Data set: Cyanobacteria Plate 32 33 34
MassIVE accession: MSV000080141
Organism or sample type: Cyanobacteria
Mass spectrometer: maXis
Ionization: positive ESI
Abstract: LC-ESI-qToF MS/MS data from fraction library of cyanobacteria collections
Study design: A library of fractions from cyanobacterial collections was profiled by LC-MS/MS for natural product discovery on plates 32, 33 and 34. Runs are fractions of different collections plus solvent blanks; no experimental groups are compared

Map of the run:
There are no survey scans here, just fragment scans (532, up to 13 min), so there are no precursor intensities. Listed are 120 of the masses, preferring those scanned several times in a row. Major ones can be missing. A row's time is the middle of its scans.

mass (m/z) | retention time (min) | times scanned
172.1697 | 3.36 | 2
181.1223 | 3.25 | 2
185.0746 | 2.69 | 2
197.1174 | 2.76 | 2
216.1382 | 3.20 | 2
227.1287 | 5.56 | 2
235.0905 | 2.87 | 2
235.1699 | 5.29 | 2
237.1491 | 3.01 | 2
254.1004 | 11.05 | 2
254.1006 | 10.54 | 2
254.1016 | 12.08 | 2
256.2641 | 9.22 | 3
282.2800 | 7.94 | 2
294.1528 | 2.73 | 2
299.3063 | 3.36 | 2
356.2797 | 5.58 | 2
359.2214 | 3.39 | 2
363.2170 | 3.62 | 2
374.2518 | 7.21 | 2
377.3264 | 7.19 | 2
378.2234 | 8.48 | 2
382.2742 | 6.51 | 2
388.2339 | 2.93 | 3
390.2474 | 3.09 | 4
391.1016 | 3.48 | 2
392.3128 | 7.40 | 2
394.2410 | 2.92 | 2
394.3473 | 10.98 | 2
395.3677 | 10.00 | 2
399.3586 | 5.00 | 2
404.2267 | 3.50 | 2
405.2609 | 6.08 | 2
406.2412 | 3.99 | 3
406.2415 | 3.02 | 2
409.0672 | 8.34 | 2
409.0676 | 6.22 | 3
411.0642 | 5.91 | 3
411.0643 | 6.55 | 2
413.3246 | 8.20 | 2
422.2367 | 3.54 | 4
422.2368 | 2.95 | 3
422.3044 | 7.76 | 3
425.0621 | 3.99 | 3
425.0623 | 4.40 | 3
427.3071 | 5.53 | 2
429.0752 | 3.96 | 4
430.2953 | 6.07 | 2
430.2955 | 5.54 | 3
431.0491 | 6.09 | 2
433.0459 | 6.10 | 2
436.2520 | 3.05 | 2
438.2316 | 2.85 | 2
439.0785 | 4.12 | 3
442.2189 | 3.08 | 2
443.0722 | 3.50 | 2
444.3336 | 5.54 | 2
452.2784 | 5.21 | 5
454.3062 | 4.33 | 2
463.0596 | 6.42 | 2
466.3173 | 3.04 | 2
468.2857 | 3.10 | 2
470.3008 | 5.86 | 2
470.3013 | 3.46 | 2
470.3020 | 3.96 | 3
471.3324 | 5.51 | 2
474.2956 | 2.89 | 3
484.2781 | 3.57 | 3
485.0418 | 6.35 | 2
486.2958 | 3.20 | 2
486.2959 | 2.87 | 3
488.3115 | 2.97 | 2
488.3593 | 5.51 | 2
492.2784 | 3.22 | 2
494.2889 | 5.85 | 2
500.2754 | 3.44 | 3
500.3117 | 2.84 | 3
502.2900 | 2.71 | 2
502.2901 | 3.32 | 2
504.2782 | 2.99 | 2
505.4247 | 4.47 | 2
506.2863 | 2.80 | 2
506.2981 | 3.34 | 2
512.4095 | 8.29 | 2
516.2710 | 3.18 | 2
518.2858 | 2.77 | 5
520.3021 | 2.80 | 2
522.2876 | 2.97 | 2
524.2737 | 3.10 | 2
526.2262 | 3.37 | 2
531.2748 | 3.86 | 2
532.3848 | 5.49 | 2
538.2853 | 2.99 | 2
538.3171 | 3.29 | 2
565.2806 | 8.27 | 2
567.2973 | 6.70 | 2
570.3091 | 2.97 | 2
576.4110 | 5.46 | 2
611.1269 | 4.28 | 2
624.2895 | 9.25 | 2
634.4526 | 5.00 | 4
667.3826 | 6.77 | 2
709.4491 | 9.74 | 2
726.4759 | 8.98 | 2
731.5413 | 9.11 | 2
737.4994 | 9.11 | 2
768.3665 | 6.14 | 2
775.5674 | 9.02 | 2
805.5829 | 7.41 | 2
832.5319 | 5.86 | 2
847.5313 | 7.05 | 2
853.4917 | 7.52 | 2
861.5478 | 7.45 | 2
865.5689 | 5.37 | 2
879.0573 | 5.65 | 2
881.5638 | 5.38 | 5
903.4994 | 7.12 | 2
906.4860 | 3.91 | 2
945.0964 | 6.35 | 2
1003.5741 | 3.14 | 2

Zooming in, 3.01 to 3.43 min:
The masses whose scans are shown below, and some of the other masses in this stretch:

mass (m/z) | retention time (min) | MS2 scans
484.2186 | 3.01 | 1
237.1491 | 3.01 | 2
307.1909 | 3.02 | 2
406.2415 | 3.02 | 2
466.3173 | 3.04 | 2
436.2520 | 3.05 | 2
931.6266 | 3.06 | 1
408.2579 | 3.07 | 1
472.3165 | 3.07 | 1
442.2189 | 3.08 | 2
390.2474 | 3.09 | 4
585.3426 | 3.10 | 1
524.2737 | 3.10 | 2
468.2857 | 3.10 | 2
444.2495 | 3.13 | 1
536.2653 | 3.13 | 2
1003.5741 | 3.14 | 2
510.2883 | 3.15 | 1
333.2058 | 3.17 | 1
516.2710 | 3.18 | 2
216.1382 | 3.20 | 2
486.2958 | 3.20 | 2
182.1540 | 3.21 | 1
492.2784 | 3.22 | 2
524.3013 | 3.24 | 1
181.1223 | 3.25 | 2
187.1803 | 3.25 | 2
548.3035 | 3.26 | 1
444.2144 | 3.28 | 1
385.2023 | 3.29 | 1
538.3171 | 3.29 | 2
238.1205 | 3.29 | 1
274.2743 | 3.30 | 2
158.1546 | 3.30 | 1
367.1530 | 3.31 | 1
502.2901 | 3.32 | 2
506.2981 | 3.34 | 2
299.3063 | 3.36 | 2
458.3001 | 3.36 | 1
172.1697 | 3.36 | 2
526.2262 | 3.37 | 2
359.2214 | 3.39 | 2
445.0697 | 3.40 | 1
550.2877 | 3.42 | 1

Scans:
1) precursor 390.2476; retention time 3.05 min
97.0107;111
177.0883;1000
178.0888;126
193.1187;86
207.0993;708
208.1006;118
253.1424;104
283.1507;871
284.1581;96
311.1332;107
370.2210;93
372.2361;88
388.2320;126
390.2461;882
Ion formula probably C23H36NO2S+. A better scan would help confirm this. Some main peaks are unassigned, so the spectrum may be mixed.

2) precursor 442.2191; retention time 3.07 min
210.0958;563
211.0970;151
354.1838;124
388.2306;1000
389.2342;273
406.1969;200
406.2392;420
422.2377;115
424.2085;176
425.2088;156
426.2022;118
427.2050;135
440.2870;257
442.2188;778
Neutral losses: H2O to 424.2085, 2 H2O to 406.1969. Formula: undetermined. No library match.

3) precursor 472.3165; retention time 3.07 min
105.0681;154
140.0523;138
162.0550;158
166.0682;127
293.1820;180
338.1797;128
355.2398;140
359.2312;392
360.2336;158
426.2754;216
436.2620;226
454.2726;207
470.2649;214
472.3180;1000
Neutral losses: C2H6O to 426.2754. Formula: undetermined. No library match.

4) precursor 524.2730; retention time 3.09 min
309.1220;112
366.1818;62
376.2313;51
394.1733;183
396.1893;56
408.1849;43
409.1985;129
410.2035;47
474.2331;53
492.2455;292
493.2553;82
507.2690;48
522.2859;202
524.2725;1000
Neutral losses: CH4O to 492.2455. Formula: undetermined. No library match.

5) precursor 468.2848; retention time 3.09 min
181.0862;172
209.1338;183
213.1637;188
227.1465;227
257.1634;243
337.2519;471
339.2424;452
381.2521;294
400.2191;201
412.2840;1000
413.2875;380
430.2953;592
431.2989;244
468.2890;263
Ion formula probably C27H38N3O4+. This ion alone may not settle the call.
Peak formulas, by exact mass: 181.0862: C10H13O3+; 213.1637: C16H21+; 257.1634: C16H21N2O+; 337.2519: C24H33O+; 339.2424: C22H31N2O+; 381.2521: C24H33N2O2+; 412.2840: C26H38NO3+; 468.2890: C27H38N3O4+ (precursor)

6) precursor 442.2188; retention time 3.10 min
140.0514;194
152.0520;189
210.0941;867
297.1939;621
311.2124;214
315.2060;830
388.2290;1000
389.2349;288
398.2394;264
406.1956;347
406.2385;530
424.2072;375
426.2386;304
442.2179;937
Neutral losses: H2O to 424.2072, 2 H2O to 406.1956. Formula: undetermined. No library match.

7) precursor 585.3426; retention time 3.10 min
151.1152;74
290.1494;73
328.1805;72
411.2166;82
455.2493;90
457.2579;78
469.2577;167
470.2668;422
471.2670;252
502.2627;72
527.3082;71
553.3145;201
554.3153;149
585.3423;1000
Neutral losses: CH4O to 553.3145. Formula: undetermined. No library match.

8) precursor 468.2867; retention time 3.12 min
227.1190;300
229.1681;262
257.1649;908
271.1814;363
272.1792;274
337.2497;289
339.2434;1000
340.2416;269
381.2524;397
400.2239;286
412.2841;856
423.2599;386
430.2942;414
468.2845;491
Composition C27H38N3O4+; not identified further. This ion alone may not settle the call.
Peak formulas, by exact mass: 227.1190: C14H15N2O+; 257.1649: C16H21N2O+; 271.1814: C17H23N2O+; 337.2497: C19H33N2O3+; 339.2434: C22H31N2O+; 340.2416: C23H32O2+•; 381.2524: C24H33N2O2+; 400.2239: C22H30N3O4+; 412.2841: C26H38NO3+; 468.2845: C27H38N3O4+ (precursor)

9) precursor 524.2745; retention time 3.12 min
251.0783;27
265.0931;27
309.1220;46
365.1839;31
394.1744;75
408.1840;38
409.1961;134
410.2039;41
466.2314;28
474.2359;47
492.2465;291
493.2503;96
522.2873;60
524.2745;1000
Neutral losses: CH4O to 492.2465. Formula: undetermined. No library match.

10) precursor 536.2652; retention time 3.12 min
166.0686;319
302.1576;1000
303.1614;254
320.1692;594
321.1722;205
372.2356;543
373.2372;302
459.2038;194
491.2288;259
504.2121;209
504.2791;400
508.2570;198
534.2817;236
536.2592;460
Formula: undetermined. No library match.

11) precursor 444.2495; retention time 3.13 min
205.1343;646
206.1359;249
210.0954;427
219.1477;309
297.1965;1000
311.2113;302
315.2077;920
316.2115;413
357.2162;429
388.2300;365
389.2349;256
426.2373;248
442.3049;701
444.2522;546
Ion formula probably C24H34N3O5+.
Candidates, with the chance of each: COc1ccc2[nH]c(CC3CC(C(C)C)C(CNC(=O)COCC(=O)O)C=C3C)nc2c1 as [M+H]+, p=0.29; Strophanthidin semicarbazide, CC12CCC3C(CCC4(O)CC(O)CCC34C=NNC(N)=O)C1(O)CCC2C1=CC(=O)OC1 as [M+H-H2O]+, p=0.06; not listed, p=0.65
Peak formulas, by exact mass: 205.1343: C12H17N2O+; 219.1477: C13H19N2O+; 297.1965: C19H25N2O+; 311.2113: C20H27N2O+; 315.2077: C19H27N2O2+; 357.2162: C21H29N2O3+; 426.2373: C24H32N3O4+; 444.2522: C24H34N3O5+ (precursor)

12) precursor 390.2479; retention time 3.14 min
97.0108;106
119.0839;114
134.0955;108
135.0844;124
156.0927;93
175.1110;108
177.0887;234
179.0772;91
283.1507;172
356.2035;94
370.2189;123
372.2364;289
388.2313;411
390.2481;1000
Ion formula probably C23H36NO2S+. A better scan would help confirm this.

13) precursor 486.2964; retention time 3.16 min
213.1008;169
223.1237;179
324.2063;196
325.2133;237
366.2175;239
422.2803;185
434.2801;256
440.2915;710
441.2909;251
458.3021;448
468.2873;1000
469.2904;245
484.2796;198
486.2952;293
Ion C27H40N3O5+, likely [M+H]+ of C27H39N3O5; structure open.
Peak formulas, by exact mass: 213.1008: C13H13N2O+; 223.1237: C15H15N2+; 324.2063: C20H26N3O+; 325.2133: C17H29N2O4+; 366.2175: C22H28N3O2+; 422.2803: C26H36N3O2+; 440.2915: C26H38N3O3+; 458.3021: C26H40N3O4+; 468.2873: C27H38N3O4+; 486.2952: C27H40N3O5+ (precursor)

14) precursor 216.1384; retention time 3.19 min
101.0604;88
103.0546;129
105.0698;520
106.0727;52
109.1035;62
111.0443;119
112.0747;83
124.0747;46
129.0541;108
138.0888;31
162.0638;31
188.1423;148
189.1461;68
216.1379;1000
Ion C14H18NO+, likely [M+H]+ of C14H17NO; structure open.
Peak formulas, by exact mass: 103.0546: C8H7+; 105.0698: C8H9+; 112.0747: C6H10NO+; 124.0747: C7H10NO+; 188.1423: C13H18N+; 216.1379: C14H18NO+ (precursor)

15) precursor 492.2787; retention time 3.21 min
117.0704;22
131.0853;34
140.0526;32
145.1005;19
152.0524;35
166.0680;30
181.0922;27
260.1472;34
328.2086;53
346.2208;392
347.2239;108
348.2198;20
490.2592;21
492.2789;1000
Ion formula probably C27H42NO5S+.
Peak formulas, by exact mass: 117.0704: C9H9+; 131.0853: C10H11+; 140.0526: C7H10NS+; 145.1005: C11H13+; 152.0524: C8H10NS+; 166.0680: C9H12NS+; 260.1472: C16H22NS+; 328.2086: C21H30NS+; 346.2208: C21H32NOS+; 348.2198: C17H34NO4S+; 492.2789: C27H42NO5S+ (precursor)

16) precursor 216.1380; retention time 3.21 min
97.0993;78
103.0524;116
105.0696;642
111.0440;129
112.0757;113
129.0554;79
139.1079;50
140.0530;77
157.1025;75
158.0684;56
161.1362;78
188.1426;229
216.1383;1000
Ion formula probably C14H18NO+. A better scan would help confirm this.
Peak formulas, by exact mass: 105.0696: C8H9+; 112.0757: C6H10NO+; 188.1426: C13H18N+; 216.1383: C14H18NO+ (precursor)

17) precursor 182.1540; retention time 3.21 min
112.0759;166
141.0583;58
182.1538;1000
Ion formula probably C11H20NO+. This ion alone may not settle the call.

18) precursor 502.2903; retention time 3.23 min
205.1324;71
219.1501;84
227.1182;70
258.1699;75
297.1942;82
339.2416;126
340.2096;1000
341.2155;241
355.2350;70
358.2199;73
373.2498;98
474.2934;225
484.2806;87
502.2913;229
Neutral losses: CO to 474.2934. Tentative formulas, best first: C23H46NNaO7P+ 0.33; C27H40N3O6+ 0.23. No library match.

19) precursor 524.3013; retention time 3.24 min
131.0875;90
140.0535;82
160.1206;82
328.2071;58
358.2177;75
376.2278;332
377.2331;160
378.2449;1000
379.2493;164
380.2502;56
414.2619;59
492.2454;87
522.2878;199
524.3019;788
Neutral losses: C6H10O4 to 378.2449. Formula: undetermined. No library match.

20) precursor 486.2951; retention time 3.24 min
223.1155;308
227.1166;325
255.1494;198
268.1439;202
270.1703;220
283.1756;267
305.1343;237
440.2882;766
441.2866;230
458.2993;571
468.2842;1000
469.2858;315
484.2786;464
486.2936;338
Ion formula probably C27H40N3O5+.
Peak formulas, by exact mass: 227.1166: C14H15N2O+; 255.1494: C16H19N2O+; 268.1439: C16H18N3O+; 270.1703: C14H24NO4+; 440.2882: C26H38N3O3+; 458.2993: C26H40N3O4+; 468.2842: C27H38N3O4+; 486.2936: C27H40N3O5+ (precursor)

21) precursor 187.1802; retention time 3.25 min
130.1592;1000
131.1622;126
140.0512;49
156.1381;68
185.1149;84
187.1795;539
Ion C10H23N2O+, likely [M+H]+ of C10H22N2O; structure open. Likely class: Organic carbonic acids and derivatives.
Candidates for C10H22N2O [M+H]+, with the chance of each: 1,1-dibutyl-3-methylurea, CCCCN(CCCC)C(=O)NC, p=0.14; not listed, p=0.86
Peak formulas, by exact mass: 130.1592: C8H20N+; 156.1381: C9H18NO+; 187.1795: C10H23N2O+ (precursor)

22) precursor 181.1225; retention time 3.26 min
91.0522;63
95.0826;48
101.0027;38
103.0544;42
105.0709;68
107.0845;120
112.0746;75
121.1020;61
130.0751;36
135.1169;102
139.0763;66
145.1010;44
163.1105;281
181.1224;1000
Composition C11H17O2+; not identified further. A better scan would help confirm this.

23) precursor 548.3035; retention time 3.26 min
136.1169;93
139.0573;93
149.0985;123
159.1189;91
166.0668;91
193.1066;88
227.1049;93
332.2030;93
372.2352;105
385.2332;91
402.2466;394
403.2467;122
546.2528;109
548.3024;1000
Neutral losses: C6H10O4 to 402.2466. Formula: undetermined. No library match.

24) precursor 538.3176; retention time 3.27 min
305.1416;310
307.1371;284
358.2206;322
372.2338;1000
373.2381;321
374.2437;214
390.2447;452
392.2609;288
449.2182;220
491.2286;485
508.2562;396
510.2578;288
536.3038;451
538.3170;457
Neutral losses: C6H10O4 to 392.2609. Formula: undetermined. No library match.

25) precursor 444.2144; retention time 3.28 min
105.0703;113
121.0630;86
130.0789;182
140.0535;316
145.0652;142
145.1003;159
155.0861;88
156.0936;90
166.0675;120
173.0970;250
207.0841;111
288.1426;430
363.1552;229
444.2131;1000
Fragments with one fitting formula: 155.0861 C12H11+, 105.0703 C8H9+. Formula: undetermined. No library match.

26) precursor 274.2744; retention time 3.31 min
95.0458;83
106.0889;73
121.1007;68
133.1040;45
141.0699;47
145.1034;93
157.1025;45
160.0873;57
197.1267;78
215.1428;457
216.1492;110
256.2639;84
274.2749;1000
Composition C16H36NO2+; not identified further.

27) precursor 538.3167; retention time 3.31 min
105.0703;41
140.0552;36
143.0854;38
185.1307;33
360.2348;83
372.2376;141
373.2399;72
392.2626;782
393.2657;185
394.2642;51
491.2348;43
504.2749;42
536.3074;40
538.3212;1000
Fragments with one fitting formula: 105.0703 C8H9+. Tentative formulas, best first: C29H48NO6S+ 0.11. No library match.

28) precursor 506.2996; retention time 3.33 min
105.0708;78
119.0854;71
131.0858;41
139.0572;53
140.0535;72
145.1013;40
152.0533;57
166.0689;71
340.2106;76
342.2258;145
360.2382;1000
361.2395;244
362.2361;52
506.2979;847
Fragments with one fitting formula: 119.0854 C9H11+, 105.0708 C8H9+. Formula: undetermined. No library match.

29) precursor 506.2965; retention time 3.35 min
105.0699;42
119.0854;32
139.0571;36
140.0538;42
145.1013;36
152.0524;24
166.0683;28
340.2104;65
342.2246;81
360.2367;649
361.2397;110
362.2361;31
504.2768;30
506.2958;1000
Ion formula probably C28H44NO5S+. A better scan would help confirm this.
Candidates for C28H43NO5S [M+H]+, with the chance of each: CC(=Cc1csc(C)n1)C1CC=C(CCO)CCCC(C)C(O)C(C)C(=O)C(C)(C)CCC(=O)O1, p=0.05; CC(=Cc1csc(C)n1)C1CC=CCCCCCC(C)C(=O)C(C)C(O)C(C)(C)C(O)CC(=O)O1 (in silico), p=0.03; CC(=Cc1csc(C)n1)C1CC=C(CO)CCCC(C)C(C)C(C)C(=O)C(C)(C)C(O)CC(=O)O1, p=0.03; not listed, p=0.89
Peak formulas, by exact mass: 105.0699: C8H9+; 119.0854: C9H11+; 139.0571: C8H11S+; 140.0538: C7H10NS+; 145.1013: C11H13+; 166.0683: C9H12NS+; 342.2246: C22H32NS+; 360.2367: C22H34NOS+; 362.2361: C18H36NO4S+; 506.2958: C28H44NO5S+ (precursor)

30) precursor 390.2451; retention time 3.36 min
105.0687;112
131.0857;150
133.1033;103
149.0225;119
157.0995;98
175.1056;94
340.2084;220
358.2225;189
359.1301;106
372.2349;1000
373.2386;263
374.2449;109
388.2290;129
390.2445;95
Neutral losses: H2O to 372.2349. Fragments with one fitting formula: 131.0857 C10H11+. Tentative formulas, best first: C17H37NNaO7+ 0.37. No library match.

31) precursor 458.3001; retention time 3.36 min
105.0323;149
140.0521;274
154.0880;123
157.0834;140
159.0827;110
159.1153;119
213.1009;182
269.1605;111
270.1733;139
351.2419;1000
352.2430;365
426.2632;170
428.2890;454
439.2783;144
Neutral losses: CH2O to 428.2890. Formula: undetermined. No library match.

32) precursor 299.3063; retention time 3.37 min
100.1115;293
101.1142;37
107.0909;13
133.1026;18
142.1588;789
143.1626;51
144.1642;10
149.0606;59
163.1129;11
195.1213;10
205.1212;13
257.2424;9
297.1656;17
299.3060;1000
Tentative formulas, best first: C18H39N2O+ 0.60. The first would be C18H38N2O as [M+H]+. Under C18H39N2O+: fragments: 142.1588 C9H20N+, 100.1115 C6H14N+. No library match.

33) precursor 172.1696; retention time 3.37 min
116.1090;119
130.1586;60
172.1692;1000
Composition C10H22NO+; not identified further. A better scan would help confirm this.

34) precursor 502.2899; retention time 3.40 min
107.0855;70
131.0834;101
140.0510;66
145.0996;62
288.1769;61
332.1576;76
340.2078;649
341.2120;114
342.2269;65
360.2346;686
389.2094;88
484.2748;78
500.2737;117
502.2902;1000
Fragments with one fitting formula: 107.0855 C8H11+. Formula: undetermined. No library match.

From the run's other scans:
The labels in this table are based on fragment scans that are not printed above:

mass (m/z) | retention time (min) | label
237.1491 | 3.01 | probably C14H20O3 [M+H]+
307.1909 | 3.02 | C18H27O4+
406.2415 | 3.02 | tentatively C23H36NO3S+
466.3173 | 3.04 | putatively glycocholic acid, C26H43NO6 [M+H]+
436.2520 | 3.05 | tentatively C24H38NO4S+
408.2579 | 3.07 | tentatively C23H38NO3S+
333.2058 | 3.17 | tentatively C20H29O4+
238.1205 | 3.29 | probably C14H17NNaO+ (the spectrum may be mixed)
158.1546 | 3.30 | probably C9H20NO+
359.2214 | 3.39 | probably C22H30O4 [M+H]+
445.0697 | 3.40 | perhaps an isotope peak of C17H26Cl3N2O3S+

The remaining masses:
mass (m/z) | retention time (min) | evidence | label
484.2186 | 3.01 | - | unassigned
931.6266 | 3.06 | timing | probably [2M+H]+ of the molecule that gives 466.3173 (putatively glycocholic acid)
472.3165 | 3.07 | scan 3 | unassigned
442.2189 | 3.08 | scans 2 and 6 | unassigned
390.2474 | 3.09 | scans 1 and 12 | tentatively C23H36NO2S+ (the spectrum may be mixed)
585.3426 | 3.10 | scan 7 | unassigned
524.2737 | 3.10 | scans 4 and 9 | unassigned
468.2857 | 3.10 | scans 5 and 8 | tentatively C27H38N3O4+
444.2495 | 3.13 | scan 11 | tentatively C24H34N3O5+
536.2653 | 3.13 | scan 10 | unassigned
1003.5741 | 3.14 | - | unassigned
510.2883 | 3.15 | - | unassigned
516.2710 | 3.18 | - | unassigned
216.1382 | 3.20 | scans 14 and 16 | probably C14H17NO [M+H]+
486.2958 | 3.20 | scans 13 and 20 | probably C27H39N3O5 [M+H]+
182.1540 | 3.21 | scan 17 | tentatively C11H20NO+
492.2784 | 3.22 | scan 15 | tentatively C27H42NO5S+
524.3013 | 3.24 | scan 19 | unassigned
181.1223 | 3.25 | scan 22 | probably C11H17O2+
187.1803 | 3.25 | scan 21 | probably C10H22N2O [M+H]+
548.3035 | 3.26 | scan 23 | unassigned
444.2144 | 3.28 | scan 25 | unassigned
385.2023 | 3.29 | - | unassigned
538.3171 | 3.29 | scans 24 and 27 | unassigned
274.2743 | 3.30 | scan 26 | probably C16H36NO2+
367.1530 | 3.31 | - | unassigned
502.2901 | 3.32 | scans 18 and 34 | unassigned
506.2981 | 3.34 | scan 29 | tentatively C28H44NO5S+
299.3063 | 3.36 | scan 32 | unassigned
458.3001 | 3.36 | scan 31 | unassigned
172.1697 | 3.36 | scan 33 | probably C10H22NO+
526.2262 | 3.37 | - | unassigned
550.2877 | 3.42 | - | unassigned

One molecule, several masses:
- At 3.04 min, 2 masses probably come from one molecule, putatively glycocholic acid (C26H43NO6): 466.3173 [M+H]+ and 931.6266 [2M+H]+.